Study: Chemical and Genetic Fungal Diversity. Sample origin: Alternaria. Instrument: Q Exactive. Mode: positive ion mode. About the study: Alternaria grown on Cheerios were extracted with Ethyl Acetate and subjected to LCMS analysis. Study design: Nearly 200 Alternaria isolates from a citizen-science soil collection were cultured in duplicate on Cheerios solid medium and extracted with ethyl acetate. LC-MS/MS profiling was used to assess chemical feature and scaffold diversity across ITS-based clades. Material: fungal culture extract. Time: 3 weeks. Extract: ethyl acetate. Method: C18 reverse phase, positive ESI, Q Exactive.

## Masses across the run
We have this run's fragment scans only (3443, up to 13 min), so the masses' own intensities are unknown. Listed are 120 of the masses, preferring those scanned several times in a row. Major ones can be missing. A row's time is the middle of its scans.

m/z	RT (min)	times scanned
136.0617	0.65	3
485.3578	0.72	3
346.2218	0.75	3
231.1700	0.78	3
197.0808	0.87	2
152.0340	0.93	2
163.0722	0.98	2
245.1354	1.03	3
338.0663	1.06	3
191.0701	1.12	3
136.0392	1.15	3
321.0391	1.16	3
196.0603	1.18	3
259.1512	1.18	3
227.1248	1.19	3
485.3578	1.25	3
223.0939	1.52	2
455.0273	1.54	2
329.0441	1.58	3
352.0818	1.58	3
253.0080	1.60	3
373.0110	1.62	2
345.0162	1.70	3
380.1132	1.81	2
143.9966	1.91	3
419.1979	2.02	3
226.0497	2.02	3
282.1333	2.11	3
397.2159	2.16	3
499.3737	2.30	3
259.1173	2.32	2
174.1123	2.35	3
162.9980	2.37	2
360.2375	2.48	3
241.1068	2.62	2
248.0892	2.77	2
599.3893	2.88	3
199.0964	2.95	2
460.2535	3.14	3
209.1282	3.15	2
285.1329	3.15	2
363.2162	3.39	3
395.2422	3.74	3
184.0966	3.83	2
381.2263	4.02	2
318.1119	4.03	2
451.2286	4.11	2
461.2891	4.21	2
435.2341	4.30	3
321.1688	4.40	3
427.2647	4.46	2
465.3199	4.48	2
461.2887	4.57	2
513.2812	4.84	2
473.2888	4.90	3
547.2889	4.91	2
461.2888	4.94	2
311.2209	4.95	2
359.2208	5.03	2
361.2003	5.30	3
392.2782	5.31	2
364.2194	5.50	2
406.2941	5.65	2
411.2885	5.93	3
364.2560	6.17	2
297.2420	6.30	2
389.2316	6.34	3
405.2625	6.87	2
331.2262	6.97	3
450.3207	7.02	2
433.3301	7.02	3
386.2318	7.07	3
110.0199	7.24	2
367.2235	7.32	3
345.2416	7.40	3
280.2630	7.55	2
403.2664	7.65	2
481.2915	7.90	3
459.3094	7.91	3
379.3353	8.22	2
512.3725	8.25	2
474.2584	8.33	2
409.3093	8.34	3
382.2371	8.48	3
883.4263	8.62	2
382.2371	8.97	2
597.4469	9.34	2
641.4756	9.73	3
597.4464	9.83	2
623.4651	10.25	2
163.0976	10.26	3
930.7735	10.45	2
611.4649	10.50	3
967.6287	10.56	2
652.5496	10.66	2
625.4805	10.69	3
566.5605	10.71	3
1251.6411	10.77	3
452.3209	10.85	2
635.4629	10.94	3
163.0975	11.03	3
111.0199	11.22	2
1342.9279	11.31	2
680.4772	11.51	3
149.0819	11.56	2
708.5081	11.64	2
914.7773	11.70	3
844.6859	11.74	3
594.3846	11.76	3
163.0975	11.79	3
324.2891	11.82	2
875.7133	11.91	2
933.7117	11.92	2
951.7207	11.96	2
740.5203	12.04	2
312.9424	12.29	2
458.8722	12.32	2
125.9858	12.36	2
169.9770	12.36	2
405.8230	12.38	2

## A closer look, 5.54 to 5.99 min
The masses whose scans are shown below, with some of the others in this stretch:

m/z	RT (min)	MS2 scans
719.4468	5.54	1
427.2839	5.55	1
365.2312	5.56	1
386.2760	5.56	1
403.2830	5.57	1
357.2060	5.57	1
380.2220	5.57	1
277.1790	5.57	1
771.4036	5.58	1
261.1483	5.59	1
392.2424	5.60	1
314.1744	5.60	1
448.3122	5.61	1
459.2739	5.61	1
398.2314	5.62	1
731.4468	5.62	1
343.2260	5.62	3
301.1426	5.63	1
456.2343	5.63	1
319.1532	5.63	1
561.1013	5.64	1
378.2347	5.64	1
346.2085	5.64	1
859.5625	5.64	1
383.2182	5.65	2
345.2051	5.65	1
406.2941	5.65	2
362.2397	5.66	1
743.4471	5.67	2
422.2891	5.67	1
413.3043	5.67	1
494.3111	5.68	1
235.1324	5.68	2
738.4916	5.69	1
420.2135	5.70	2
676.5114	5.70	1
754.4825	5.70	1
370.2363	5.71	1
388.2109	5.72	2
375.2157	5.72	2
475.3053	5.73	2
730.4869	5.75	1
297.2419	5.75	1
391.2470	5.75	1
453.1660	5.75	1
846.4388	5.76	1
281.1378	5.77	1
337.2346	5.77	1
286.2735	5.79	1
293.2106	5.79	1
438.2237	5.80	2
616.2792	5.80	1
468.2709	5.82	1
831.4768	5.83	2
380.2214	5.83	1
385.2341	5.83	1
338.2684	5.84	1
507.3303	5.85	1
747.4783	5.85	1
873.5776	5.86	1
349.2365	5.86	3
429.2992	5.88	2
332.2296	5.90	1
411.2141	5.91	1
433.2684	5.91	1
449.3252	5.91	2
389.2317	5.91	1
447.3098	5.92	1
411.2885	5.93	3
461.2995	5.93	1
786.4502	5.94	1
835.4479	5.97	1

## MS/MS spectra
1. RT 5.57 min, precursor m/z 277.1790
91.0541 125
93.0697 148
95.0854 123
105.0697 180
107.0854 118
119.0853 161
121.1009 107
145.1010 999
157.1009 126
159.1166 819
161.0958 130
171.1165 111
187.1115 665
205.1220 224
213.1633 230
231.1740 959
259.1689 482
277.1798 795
Ion formula C17H25O3+; adduct and structure open.
Peak assignments:
  m/z 277.1798 C17H25O3+ precursor
  m/z 259.1689 C17H23O2+ (loss of H2O)
  m/z 231.1740 C16H23O+ (loss of CH2O2)
  m/z 213.1633 C16H21+ (loss of CH2O2 + H2O)
  m/z 205.1220 C13H17O2+ (loss of C4H8O)
  m/z 187.1115 C13H15O+ (loss of C4H10O2)
  m/z 171.1165 C13H15+ (loss of C4H10O3)
  m/z 161.0958 C11H13O+ (loss of C6H12O2)
  m/z 159.1166 C12H15+ (loss of C5H10O3)
  m/z 157.1009 C12H13+ (loss of C5H12O3)
  m/z 145.1010 C11H13+ (loss of C6H12O3)
  m/z 119.0853 C9H11+ (loss of C8H14O3)
  m/z 107.0854 C8H11+ (loss of C9H14O3)
  m/z 105.0697 C8H9+ (loss of C9H16O3)
  m/z 95.0854 C7H11+ (loss of C10H14O3)
  m/z 93.0697 C7H9+ (loss of C10H16O3)
  m/z 91.0541 C7H7+ (loss of C10H18O3)

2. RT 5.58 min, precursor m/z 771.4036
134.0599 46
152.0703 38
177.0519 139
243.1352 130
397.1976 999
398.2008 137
Best ion formula, uncertain: C44H60NaO10+.
Peak assignments:
  m/z 397.1976 C22H30NaO5+
  m/z 243.1352 C14H20NaO2+
  m/z 177.0519 C8H10NaO3+

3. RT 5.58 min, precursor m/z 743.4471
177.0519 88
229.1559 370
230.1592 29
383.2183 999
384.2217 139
Best ion formula, uncertain: C44H64NaO8+.
Peak assignments:
  m/z 383.2183 C22H32NaO4+
  m/z 229.1559 C14H22NaO+
  m/z 177.0519 C8H10NaO3+

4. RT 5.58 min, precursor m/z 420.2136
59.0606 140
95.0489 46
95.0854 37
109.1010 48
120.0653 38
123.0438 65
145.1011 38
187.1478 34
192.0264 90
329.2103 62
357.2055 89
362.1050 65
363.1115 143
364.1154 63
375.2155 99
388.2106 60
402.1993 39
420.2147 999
Best ion formula, uncertain: C24H31NNaO4+. A better scan would help confirm this.
Peak assignments:
  m/z 420.2147 C24H31NNaO4+ precursor
  m/z 375.2155 C23H30NNaO2+•
  m/z 357.2055 C22H29O4+ (loss of C2H2NNa)
  m/z 329.2103 C21H29O3+ (loss of C3H2NNaO)
  m/z 192.0264 C7H7NNaO4+
  m/z 187.1478 C14H19+
  m/z 145.1011 C11H13+
  m/z 123.0438 C7H7O2+
  m/z 120.0653 C4H10NO3+
  m/z 109.1010 C8H13+
  m/z 95.0854 C7H11+
  m/z 95.0489 C6H7O+

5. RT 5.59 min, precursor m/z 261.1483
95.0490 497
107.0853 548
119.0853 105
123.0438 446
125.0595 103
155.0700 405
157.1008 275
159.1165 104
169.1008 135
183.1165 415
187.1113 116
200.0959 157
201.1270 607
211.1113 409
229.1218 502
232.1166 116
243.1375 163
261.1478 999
Ion formula C16H21O3+; adduct and structure open.
Peak assignments:
  m/z 261.1478 C16H21O3+ precursor
  m/z 243.1375 C16H19O2+ (loss of H2O)
  m/z 229.1218 C15H17O2+ (loss of CH4O)
  m/z 211.1113 C15H15O+
  m/z 201.1270 C14H17O+ (loss of C2H4O2)
  m/z 187.1113 C13H15O+ (loss of C3H6O2)
  m/z 183.1165 C14H15+ (loss of C2H6O3)
  m/z 169.1008 C13H13+ (loss of C3H8O3)
  m/z 159.1165 C12H15+ (loss of C4H6O3)
  m/z 157.1008 C12H13+ (loss of C4H8O3)
  m/z 155.0700 C8H11O3+ (loss of C8H10)
  m/z 125.0595 C7H9O2+ (loss of C9H12O)
  m/z 123.0438 C7H7O2+ (loss of C9H14O)
  m/z 119.0853 C9H11+ (loss of C7H10O3)
  m/z 107.0853 C8H11+ (loss of C8H10O3)
  m/z 95.0490 C6H7O+ (loss of C10H14O2)

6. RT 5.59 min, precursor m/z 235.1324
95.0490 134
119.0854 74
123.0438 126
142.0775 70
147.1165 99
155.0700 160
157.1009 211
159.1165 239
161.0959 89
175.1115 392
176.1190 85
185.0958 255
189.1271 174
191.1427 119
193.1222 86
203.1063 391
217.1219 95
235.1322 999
Ion formula C14H19O3+; adduct and structure open.
Peak assignments:
  m/z 235.1322 C14H19O3+ precursor
  m/z 217.1219 C14H17O2+ (loss of H2O)
  m/z 203.1063 C13H15O2+ (loss of CH4O)
  m/z 193.1222 C12H17O2+ (loss of C2H2O)
  m/z 191.1427 C13H19O+ (loss of CO2)
  m/z 189.1271 C13H17O+ (loss of CH2O2)
  m/z 185.0958 C13H13O+
  m/z 176.1190 C12H16O+•
  m/z 175.1115 C12H15O+ (loss of C2H4O2)
  m/z 161.0959 C11H13O+ (loss of C3H6O2)
  m/z 159.1165 C12H15+ (loss of C2H4O3)
  m/z 157.1009 C12H13+ (loss of C2H6O3)
  m/z 155.0700 C8H11O3+ (loss of C6H8)
  m/z 147.1165 C11H15+ (loss of C3H4O3)
  m/z 142.0775 C11H10+•
  m/z 123.0438 C7H7O2+ (loss of C7H12O)
  m/z 119.0854 C9H11+ (loss of C5H8O3)
  m/z 95.0490 C6H7O+ (loss of C8H12O2)

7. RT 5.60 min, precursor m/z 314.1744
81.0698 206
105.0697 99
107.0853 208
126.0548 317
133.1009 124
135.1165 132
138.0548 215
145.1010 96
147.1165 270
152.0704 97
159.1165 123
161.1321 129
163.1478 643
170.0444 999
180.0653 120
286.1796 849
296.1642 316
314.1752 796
Ion formula C19H24NO3+; adduct and structure open.
Peak assignments:
  m/z 314.1752 C19H24NO3+ precursor
  m/z 296.1642 C19H22NO2+ (loss of H2O)
  m/z 286.1796 C18H24NO2+ (loss of CO)
  m/z 180.0653 C9H10NO3+ (loss of C10H14)
  m/z 163.1478 C12H19+ (loss of C7H5NO3)
  m/z 161.1321 C12H17+ (loss of C7H7NO3)
  m/z 159.1165 C12H15+ (loss of C7H9NO3)
  m/z 152.0704 C8H10NO2+ (loss of C11H14O)
  m/z 147.1165 C11H15+ (loss of C8H9NO3)
  m/z 145.1010 C11H13+ (loss of C8H11NO3)
  m/z 138.0548 C7H8NO2+ (loss of C12H16O)
  m/z 135.1165 C10H15+ (loss of C9H9NO3)
  m/z 133.1009 C10H13+ (loss of C9H11NO3)
  m/z 126.0548 C6H8NO2+ (loss of C13H16O)
  m/z 107.0853 C8H11+
  m/z 105.0697 C8H9+
  m/z 81.0698 C6H9+

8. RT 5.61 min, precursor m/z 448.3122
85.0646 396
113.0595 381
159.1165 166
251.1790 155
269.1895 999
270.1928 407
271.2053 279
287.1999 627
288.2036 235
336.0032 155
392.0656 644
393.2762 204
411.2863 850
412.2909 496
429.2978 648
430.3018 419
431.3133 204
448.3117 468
Best ion formula, uncertain: C27H43O5+. What was isolated is the M+1 isotope of that ion.

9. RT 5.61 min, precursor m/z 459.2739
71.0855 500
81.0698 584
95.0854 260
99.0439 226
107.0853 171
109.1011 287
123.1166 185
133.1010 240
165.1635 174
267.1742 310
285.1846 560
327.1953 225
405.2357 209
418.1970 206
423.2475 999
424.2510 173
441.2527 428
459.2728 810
Ion formula C27H39O6+; adduct and structure open. A better scan would help confirm this.
Peak assignments:
  m/z 459.2728 C27H39O6+ precursor
  m/z 327.1953 C21H27O3+ (loss of C6H12O3)
  m/z 285.1846 C19H25O2+ (loss of C8H14O4)
  m/z 267.1742 C19H23O+ (loss of C8H16O5)
  m/z 165.1635 C12H21+
  m/z 133.1010 C10H13+
  m/z 123.1166 C9H15+
  m/z 109.1011 C8H13+
  m/z 107.0853 C8H11+
  m/z 99.0439 C5H7O2+
  m/z 95.0854 C7H11+
  m/z 81.0698 C6H9+
  m/z 71.0855 C5H11+

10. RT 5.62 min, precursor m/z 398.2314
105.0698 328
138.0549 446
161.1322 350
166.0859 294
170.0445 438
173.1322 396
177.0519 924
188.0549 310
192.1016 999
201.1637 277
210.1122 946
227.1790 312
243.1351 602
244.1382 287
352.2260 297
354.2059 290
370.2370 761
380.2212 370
C24H32NO4+; most likely C24H31NO4 as [M+H]+. No structure assigned.
Peak assignments:
  m/z 380.2212 C24H30NO3+ (loss of H2O)
  m/z 370.2370 C23H32NO3+ (loss of CO)
  m/z 354.2059 C22H28NO3+ (loss of C2H4O)
  m/z 352.2260 C23H30NO2+ (loss of CH2O2)
  m/z 227.1790 C17H23+ (loss of C7H9NO4)
  m/z 210.1122 C11H16NO3+ (loss of C13H16O)
  m/z 201.1637 C15H21+ (loss of C9H11NO4)
  m/z 192.1016 C11H14NO2+
  m/z 173.1322 C13H17+
  m/z 170.0445 C7H8NO4+
  m/z 166.0859 C9H12NO2+
  m/z 161.1322 C12H17+
  m/z 138.0549 C7H8NO2+
  m/z 105.0698 C8H9+

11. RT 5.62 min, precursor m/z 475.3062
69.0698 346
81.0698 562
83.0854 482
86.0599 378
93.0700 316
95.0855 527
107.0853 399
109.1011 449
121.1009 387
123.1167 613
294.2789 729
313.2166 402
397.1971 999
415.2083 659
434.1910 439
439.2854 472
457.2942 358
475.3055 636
Best ion formula, uncertain: C28H43O6+. A better scan would help confirm this.
Peak assignments:
  m/z 475.3055 C28H43O6+ precursor
  m/z 457.2942 C28H41O5+ (loss of H2O)
  m/z 313.2166 C21H29O2+ (loss of C7H14O4)
  m/z 123.1167 C9H15+
  m/z 109.1011 C8H13+
  m/z 107.0853 C8H11+
  m/z 95.0855 C7H11+
  m/z 93.0700 C7H9+
  m/z 83.0854 C6H11+
  m/z 81.0698 C6H9+
  m/z 69.0698 C5H9+

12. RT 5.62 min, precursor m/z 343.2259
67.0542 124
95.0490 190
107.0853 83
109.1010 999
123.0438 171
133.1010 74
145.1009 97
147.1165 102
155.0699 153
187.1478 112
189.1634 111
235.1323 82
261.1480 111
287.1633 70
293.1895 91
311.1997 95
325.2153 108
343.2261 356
Ion formula C22H31O3+; adduct and structure open.
Peak assignments:
  m/z 343.2261 C22H31O3+ precursor
  m/z 325.2153 C22H29O2+ (loss of H2O)
  m/z 311.1997 C21H27O2+ (loss of CH4O)
  m/z 293.1895 C21H25O+
  m/z 287.1633 C18H23O3+ (loss of C4H8)
  m/z 261.1480 C16H21O3+ (loss of C6H10)
  m/z 235.1323 C14H19O3+ (loss of C8H12)
  m/z 189.1634 C14H21+ (loss of C8H10O3)
  m/z 187.1478 C14H19+ (loss of C8H12O3)
  m/z 155.0699 C8H11O3+ (loss of C14H20)
  m/z 147.1165 C11H15+ (loss of C11H16O3)
  m/z 145.1009 C11H13+ (loss of C11H18O3)
  m/z 133.1010 C10H13+
  m/z 123.0438 C7H7O2+
  m/z 109.1010 C8H13+
  m/z 107.0853 C8H11+
  m/z 95.0490 C6H7O+
  m/z 67.0542 C5H7+

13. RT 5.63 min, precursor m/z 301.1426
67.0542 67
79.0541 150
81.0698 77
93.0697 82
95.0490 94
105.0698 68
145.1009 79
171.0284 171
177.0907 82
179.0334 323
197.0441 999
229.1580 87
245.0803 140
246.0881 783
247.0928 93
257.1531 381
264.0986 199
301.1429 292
Best ion formula, uncertain: C18H21O4+.
Peak assignments:
  m/z 301.1429 C18H21O4+ precursor
  m/z 257.1531 C17H21O2+ (loss of CO2)
  m/z 246.0881 C14H14O4+•
  m/z 245.0803 C14H13O4+ (loss of C4H8)
  m/z 229.1580 C16H21O+ (loss of C2O3)
  m/z 179.0334 C9H7O4+ (loss of C9H14)
  m/z 177.0907 C11H13O2+ (loss of C7H8O2)
  m/z 145.1009 C11H13+ (loss of C7H8O4)
  m/z 105.0698 C8H9+ (loss of C10H12O4)
  m/z 95.0490 C6H7O+
  m/z 93.0697 C7H9+
  m/z 81.0698 C6H9+
  m/z 79.0541 C6H7+
  m/z 67.0542 C5H7+

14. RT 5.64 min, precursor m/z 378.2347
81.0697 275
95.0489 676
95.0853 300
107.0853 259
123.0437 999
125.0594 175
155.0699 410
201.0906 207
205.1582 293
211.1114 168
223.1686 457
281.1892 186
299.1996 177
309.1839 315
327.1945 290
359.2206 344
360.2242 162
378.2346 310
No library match. No confident formula. Low-mass fragments fit 155.0699 C8H11O3+, 125.0594 C7H9O2+, 123.0437 C7H7O2+, 107.0853 C8H11+, 95.0853 C7H11+, 95.0489 C6H7O+, 81.0697 C6H9+.

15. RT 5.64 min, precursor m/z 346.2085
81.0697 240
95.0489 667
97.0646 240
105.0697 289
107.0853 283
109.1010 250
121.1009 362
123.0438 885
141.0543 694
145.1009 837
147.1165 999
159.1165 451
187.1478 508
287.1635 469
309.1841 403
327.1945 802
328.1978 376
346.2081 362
Best ion formula, uncertain: C21H29O4+. What was isolated is the M+1 isotope of that ion.

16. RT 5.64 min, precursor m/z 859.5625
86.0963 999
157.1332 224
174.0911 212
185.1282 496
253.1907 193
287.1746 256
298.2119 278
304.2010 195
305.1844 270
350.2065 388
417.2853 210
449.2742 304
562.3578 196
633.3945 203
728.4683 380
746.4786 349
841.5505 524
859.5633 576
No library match. No confident formula. Mass differences fit H2O to 841.5505. Low-mass fragments fit 157.1332 C8H17N2O+, 86.0963 C5H12N+. Often a marker: 86.0963 (leucine or isoleucine immonium); isomers are possible.

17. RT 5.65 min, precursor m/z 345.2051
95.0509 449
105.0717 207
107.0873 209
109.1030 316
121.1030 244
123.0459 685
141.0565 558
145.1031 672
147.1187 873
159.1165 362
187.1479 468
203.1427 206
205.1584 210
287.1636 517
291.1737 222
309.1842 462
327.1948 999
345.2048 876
Ion formula C21H29O4+; adduct and structure open. A better scan would help confirm this.
Peak assignments:
  m/z 345.2048 C21H29O4+ precursor
  m/z 327.1948 C21H27O3+ (loss of H2O)
  m/z 309.1842 C21H25O2+ (loss of 2 H2O)
  m/z 291.1737 C21H23O+ (loss of 3 H2O)
  m/z 287.1636 C18H23O3+ (loss of C3H6O)
  m/z 205.1584 C14H21O+ (loss of C7H8O3)
  m/z 203.1427 C14H19O+ (loss of C7H10O3)
  m/z 187.1479 C14H19+ (loss of C7H10O4)
  m/z 159.1165 C12H15+ (loss of C9H14O4)

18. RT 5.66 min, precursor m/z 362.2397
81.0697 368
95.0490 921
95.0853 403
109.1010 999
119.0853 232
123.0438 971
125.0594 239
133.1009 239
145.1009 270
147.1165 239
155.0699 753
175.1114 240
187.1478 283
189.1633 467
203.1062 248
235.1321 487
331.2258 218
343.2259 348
Best ion formula, uncertain: C22H33O4+. What was isolated is the M+1 isotope of that ion.

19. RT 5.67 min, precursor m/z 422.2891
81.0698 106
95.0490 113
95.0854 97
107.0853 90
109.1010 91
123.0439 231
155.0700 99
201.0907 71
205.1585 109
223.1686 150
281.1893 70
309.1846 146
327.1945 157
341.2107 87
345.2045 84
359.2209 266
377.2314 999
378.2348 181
C24H40NO5+; most likely C24H36O5 as [M+NH4]+. No structure assigned.
Peak assignments:
  m/z 377.2314 C22H33O5+ (loss of C2H7N)
  m/z 359.2209 C22H31O4+
  m/z 345.2045 C21H29O4+
  m/z 341.2107 C22H29O3+
  m/z 327.1945 C21H27O3+
  m/z 309.1846 C21H25O2+
  m/z 223.1686 C14H23O2+ (loss of C10H17NO3)
  m/z 205.1585 C14H21O+
  m/z 201.0907 C13H13O2+
  m/z 155.0700 C8H11O3+
  m/z 123.0439 C7H7O2+
  m/z 109.1010 C8H13+
  m/z 107.0853 C8H11+
  m/z 95.0854 C7H11+
  m/z 95.0490 C6H7O+
  m/z 81.0698 C6H9+

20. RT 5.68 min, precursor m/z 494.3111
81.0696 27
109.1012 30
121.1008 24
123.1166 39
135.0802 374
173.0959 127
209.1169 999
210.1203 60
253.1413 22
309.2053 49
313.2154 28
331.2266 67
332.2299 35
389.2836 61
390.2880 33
Likely CCCCOCCOCC(O)COc1ccc(C(C)(C)c2ccc(OCC(O)CO)cc2)cc1 (C27H40O7, [M+NH4]+).
Peak assignments:
  m/z 331.2266 C21H31O3+ (loss of C6H13NO4)
  m/z 309.2053 C18H29O4+ (loss of C9H15NO3)
  m/z 209.1169 C12H17O3+ (*C(C)(C)c1ccc(OCC(O)CO)cc1)
  m/z 173.0959 C12H13O+
  m/z 135.0802 C9H11O+
Ranked candidates for C27H40O7 [M+NH4]+:
  CCCCOCCOCC(O)COc1ccc(C(C)(C)c2ccc(OCC(O)CO)cc2)cc1, p=76%
  other, p=24%

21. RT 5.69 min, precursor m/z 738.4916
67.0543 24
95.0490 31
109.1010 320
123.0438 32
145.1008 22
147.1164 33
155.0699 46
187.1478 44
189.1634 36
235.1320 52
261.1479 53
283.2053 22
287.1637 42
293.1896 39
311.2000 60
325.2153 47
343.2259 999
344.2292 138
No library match. Ranked ion formulas (unconfirmed): C44H68NO8+ 0.42. Low-mass fragments fit 109.1010 C8H13+.

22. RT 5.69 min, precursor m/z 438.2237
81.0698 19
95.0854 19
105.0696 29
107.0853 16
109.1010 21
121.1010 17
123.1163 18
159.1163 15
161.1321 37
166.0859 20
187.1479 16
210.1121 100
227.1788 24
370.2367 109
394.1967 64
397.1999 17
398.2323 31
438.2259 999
C24H33NNaO5+; most likely C24H33NO5 as [M+Na]+. No structure assigned. A better scan would help confirm this.
Peak assignments:
  m/z 438.2259 C24H33NNaO5+ precursor
  m/z 398.2323 C24H32NO4+ (loss of HNaO)
  m/z 397.1999 C24H29O5+
  m/z 370.2367 C23H32NO3+ (loss of CHNaO2)
  m/z 227.1788 C17H23+
  m/z 210.1121 C11H16NO3+
  m/z 187.1479 C14H19+
  m/z 166.0859 C9H12NO2+
  m/z 161.1321 C12H17+
  m/z 159.1163 C12H15+
  m/z 123.1163 C9H15+
  m/z 109.1010 C8H13+
  m/z 107.0853 C8H11+
  m/z 105.0696 C8H9+
  m/z 95.0854 C7H11+
  m/z 81.0698 C6H9+

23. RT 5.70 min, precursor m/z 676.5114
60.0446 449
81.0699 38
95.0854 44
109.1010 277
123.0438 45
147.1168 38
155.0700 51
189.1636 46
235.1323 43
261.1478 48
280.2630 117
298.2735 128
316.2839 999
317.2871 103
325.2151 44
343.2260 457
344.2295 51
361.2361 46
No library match. Ranked ion formulas (unconfirmed): C40H70NO7+ 0.21. Low-mass fragments fit 155.0700 C8H11O3+, 109.1010 C8H13+, 60.0446 C2H6NO+.

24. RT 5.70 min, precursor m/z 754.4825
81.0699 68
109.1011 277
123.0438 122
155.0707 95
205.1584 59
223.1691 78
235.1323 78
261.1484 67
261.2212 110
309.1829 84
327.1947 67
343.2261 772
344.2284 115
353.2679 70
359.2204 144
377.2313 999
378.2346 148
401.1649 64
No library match. No confident formula. Low-mass fragments fit 123.0438 C7H7O2+, 109.1011 C8H13+, 81.0699 C6H9+.

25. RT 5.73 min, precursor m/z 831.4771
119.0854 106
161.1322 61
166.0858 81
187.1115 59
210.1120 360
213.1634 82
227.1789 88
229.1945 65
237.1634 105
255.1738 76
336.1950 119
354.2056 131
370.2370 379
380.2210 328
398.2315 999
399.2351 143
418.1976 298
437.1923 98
Appears at about the same time as scan 22, and the two masses fit one molecule, C24H33NO5, as [M+Na]+ there and [2M+H]+ here. So this ion is probably C48H67N2O10+.
Peak assignments:
  m/z 437.1923 C21H29N2O8+
  m/z 418.1976 C23H30O7+•
  m/z 398.2315 C24H32NO4+
  m/z 380.2210 C24H30NO3+
  m/z 370.2370 C23H32NO3+
  m/z 354.2056 C22H28NO3+
  m/z 336.1950 C22H26NO2+
  m/z 255.1738 C18H23O+
  m/z 237.1634 C18H21+
  m/z 229.1945 C17H25+
  m/z 227.1789 C17H23+
  m/z 213.1634 C16H21+
  m/z 210.1120 C11H16NO3+
  m/z 187.1115 C13H15O+
  m/z 166.0858 C9H12NO2+
  m/z 161.1322 C12H17+
  m/z 119.0854 C9H11+

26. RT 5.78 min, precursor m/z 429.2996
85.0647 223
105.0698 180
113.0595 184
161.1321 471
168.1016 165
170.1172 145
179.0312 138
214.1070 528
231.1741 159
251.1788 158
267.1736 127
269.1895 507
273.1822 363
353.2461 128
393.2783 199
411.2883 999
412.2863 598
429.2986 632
C27H41O4+; most likely C27H40O4 as [M+H]+. No structure assigned.
Peak assignments:
  m/z 429.2986 C27H41O4+ precursor
  m/z 411.2883 C27H39O3+ (loss of H2O)
  m/z 393.2783 C27H37O2+ (loss of 2 H2O)
  m/z 353.2461 C24H33O2+ (loss of C3H8O2)
  m/z 269.1895 C19H25O+ (loss of C8H16O3)
  m/z 267.1736 C19H23O+ (loss of C8H18O3)
  m/z 251.1788 C19H23+ (loss of C8H18O4)
  m/z 231.1741 C16H23O+ (loss of C11H18O3)
  m/z 161.1321 C12H17+
  m/z 113.0595 C6H9O2+
  m/z 105.0698 C8H9+
  m/z 85.0647 C5H9O+

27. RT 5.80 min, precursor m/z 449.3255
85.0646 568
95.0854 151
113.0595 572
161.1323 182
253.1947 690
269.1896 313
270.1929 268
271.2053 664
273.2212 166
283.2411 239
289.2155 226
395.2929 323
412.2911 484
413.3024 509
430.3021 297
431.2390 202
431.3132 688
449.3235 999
Best ion formula, uncertain: C27H45O5+.
Peak assignments:
  m/z 449.3235 C27H45O5+ precursor
  m/z 395.2929 C27H39O2+ (loss of 3 H2O)
  m/z 289.2155 C19H29O2+ (loss of C8H16O3)
  m/z 283.2411 C21H31+ (loss of C6H14O5)
  m/z 273.2212 C19H29O+ (loss of C8H16O4)
  m/z 271.2053 C19H27O+ (loss of C8H18O4)
  m/z 161.1323 C12H17+
  m/z 113.0595 C6H9O2+
  m/z 95.0854 C7H11+
  m/z 85.0646 C5H9O+

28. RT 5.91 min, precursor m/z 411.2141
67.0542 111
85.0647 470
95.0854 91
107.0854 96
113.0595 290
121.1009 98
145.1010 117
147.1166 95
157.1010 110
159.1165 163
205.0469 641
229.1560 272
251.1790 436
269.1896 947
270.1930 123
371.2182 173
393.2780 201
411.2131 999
C23H32NaO5+; most likely C23H32O5 as [M+Na]+. No structure assigned.
Peak assignments:
  m/z 411.2131 C23H32NaO5+ precursor
  m/z 269.1896 C19H25O+ (loss of C4H7NaO4)
  m/z 251.1790 C19H23+ (loss of C4H9NaO5)
  m/z 229.1560 C14H22NaO+ (loss of C9H10O4)
  m/z 205.0469 C9H10NaO4+
  m/z 159.1165 C12H15+
  m/z 157.1010 C12H13+
  m/z 147.1166 C11H15+
  m/z 145.1010 C11H13+
  m/z 113.0595 C6H9O2+
  m/z 107.0854 C8H11+
  m/z 95.0854 C7H11+
  m/z 85.0647 C5H9O+
  m/z 67.0542 C5H7+

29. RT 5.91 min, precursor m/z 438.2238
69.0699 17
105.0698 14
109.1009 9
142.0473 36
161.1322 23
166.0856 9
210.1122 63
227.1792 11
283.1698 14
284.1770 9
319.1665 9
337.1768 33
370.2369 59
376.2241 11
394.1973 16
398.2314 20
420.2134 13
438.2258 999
Best ion formula, uncertain: C24H33NNaO5+.
Peak assignments:
  m/z 438.2258 C24H33NNaO5+ precursor
  m/z 420.2134 C24H31NNaO4+ (loss of H2O)
  m/z 398.2314 C24H32NO4+ (loss of HNaO)
  m/z 394.1973 C22H29NNaO4+ (loss of C2H4O)
  m/z 376.2241 C23H31NNaO2+ (loss of CH2O3)
  m/z 370.2369 C23H32NO3+ (loss of CHNaO2)
  m/z 337.1768 C20H26NaO3+ (loss of C4H7NO2)
  m/z 319.1665 C20H24NaO2+ (loss of C4H9NO3)
  m/z 284.1770 C19H24O2+•
  m/z 227.1792 C17H23+
  m/z 210.1122 C11H16NO3+
  m/z 166.0856 C9H12NO2+
  m/z 161.1322 C12H17+
  m/z 142.0473 C4H9NNaO3+
  m/z 109.1009 C8H13+
  m/z 105.0698 C8H9+
  m/z 69.0699 C5H9+

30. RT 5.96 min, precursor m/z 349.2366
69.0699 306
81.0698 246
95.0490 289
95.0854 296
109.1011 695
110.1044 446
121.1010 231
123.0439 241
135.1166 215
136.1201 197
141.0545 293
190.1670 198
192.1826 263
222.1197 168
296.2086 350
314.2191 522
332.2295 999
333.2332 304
C21H33O4+; most likely C21H32O4 as [M+H]+. No structure assigned. Some main peaks are unassigned, so the spectrum may be mixed.

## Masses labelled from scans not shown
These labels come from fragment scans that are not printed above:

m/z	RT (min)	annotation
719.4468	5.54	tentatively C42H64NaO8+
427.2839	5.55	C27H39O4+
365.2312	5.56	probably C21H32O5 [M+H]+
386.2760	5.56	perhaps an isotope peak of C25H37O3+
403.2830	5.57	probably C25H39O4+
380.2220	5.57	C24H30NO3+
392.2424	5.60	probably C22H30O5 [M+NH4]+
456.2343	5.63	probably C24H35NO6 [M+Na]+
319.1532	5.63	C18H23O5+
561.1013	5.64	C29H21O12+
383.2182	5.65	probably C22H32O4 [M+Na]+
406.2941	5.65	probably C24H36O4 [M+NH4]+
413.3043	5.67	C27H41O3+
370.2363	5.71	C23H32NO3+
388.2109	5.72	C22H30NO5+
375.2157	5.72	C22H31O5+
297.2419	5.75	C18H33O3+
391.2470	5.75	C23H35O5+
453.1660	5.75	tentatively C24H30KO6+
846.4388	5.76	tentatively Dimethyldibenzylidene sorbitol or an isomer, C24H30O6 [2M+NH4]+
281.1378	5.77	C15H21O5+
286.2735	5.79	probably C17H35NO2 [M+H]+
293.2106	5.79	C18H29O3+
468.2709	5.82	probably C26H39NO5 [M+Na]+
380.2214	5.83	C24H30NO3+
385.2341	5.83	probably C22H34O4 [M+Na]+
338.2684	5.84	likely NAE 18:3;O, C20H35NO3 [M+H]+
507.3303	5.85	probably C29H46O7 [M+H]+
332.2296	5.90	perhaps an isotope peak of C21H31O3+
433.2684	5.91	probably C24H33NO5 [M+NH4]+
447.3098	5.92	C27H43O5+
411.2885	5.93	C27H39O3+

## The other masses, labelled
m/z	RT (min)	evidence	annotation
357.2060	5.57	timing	probably [M+H-H2O]+ of the molecule that gives 392.2424 (C22H30O5)
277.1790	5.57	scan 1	C17H25O3+
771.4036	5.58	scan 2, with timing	probably [2M+Na]+ of the molecule that gives 392.2424 (C22H30O5)
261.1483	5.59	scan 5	C16H21O3+
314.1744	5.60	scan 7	C19H24NO3+
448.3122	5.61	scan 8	perhaps an isotope peak of C27H43O5+
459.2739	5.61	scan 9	probably C27H39O6+
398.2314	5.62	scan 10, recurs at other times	probably C24H31NO4 [M+H]+ (perhaps background, or a peak's tail)
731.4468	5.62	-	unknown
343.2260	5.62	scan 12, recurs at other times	C22H31O3+ (perhaps background, or a peak's tail)
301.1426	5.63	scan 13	tentatively C18H21O4+
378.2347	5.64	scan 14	unknown
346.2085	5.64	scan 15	perhaps an isotope peak of C21H29O4+
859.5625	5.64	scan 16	unknown
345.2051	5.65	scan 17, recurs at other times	probably C21H29O4+ (perhaps background, or a peak's tail)
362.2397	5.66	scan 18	perhaps an isotope peak of C22H33O4+
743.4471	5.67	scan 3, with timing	probably [2M+Na]+ of the molecule that gives 383.2182 (C22H32O4)
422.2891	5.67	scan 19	probably C24H36O5 [M+NH4]+
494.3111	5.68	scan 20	likely CCCCOCCOCC(O)COc1ccc(C(C)(C)c2ccc(OCC(O)CO)cc2)cc1, C27H40O7 [M+NH4]+, usually a lab contaminant
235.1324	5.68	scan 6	C14H19O3+
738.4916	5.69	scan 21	unknown
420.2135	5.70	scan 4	tentatively C24H31NNaO4+
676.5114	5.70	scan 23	unknown
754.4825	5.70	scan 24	unknown
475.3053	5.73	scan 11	tentatively C28H43O6+
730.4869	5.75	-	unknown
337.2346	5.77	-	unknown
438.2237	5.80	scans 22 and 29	probably C24H33NO5 [M+Na]+
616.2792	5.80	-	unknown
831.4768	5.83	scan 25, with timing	probably [2M+H]+ of the molecule that gives 438.2237 (C24H33NO5)
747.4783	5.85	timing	probably [2M+Na]+ of the molecule that gives 385.2341 (C22H34O4)
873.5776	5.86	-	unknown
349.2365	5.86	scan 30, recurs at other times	probably C21H32O4 [M+H]+ (the spectrum may be mixed) (perhaps background, or a peak's tail)
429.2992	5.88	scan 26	probably C27H40O4 [M+H]+
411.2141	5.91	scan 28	probably C23H32O5 [M+Na]+
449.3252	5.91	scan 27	tentatively C27H45O5+
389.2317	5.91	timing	probably [M+H]+ of the molecule that gives 411.2141 (C23H32O5)
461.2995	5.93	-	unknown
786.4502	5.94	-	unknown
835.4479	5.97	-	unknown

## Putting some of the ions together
- At 5.60 min, 3 masses probably come from one molecule, C22H30O5: 392.2424 [M+NH4]+, 357.2060 [M+H-H2O]+ and 771.4036 [2M+Na]+.
- At 5.65 min, 2 masses probably come from one molecule, C22H32O4: 383.2182 [M+Na]+ and 743.4471 [2M+Na]+.
- At 5.80 min, 2 masses probably come from one molecule, C24H33NO5: 438.2237 [M+Na]+ and 831.4768 [2M+H]+.
- At 5.83 min, 2 masses probably come from one molecule, C22H34O4: 385.2341 [M+Na]+ and 747.4783 [2M+Na]+.
- At 5.91 min, 2 masses probably come from one molecule, C23H32O5: 411.2141 [M+Na]+ and 389.2317 [M+H]+.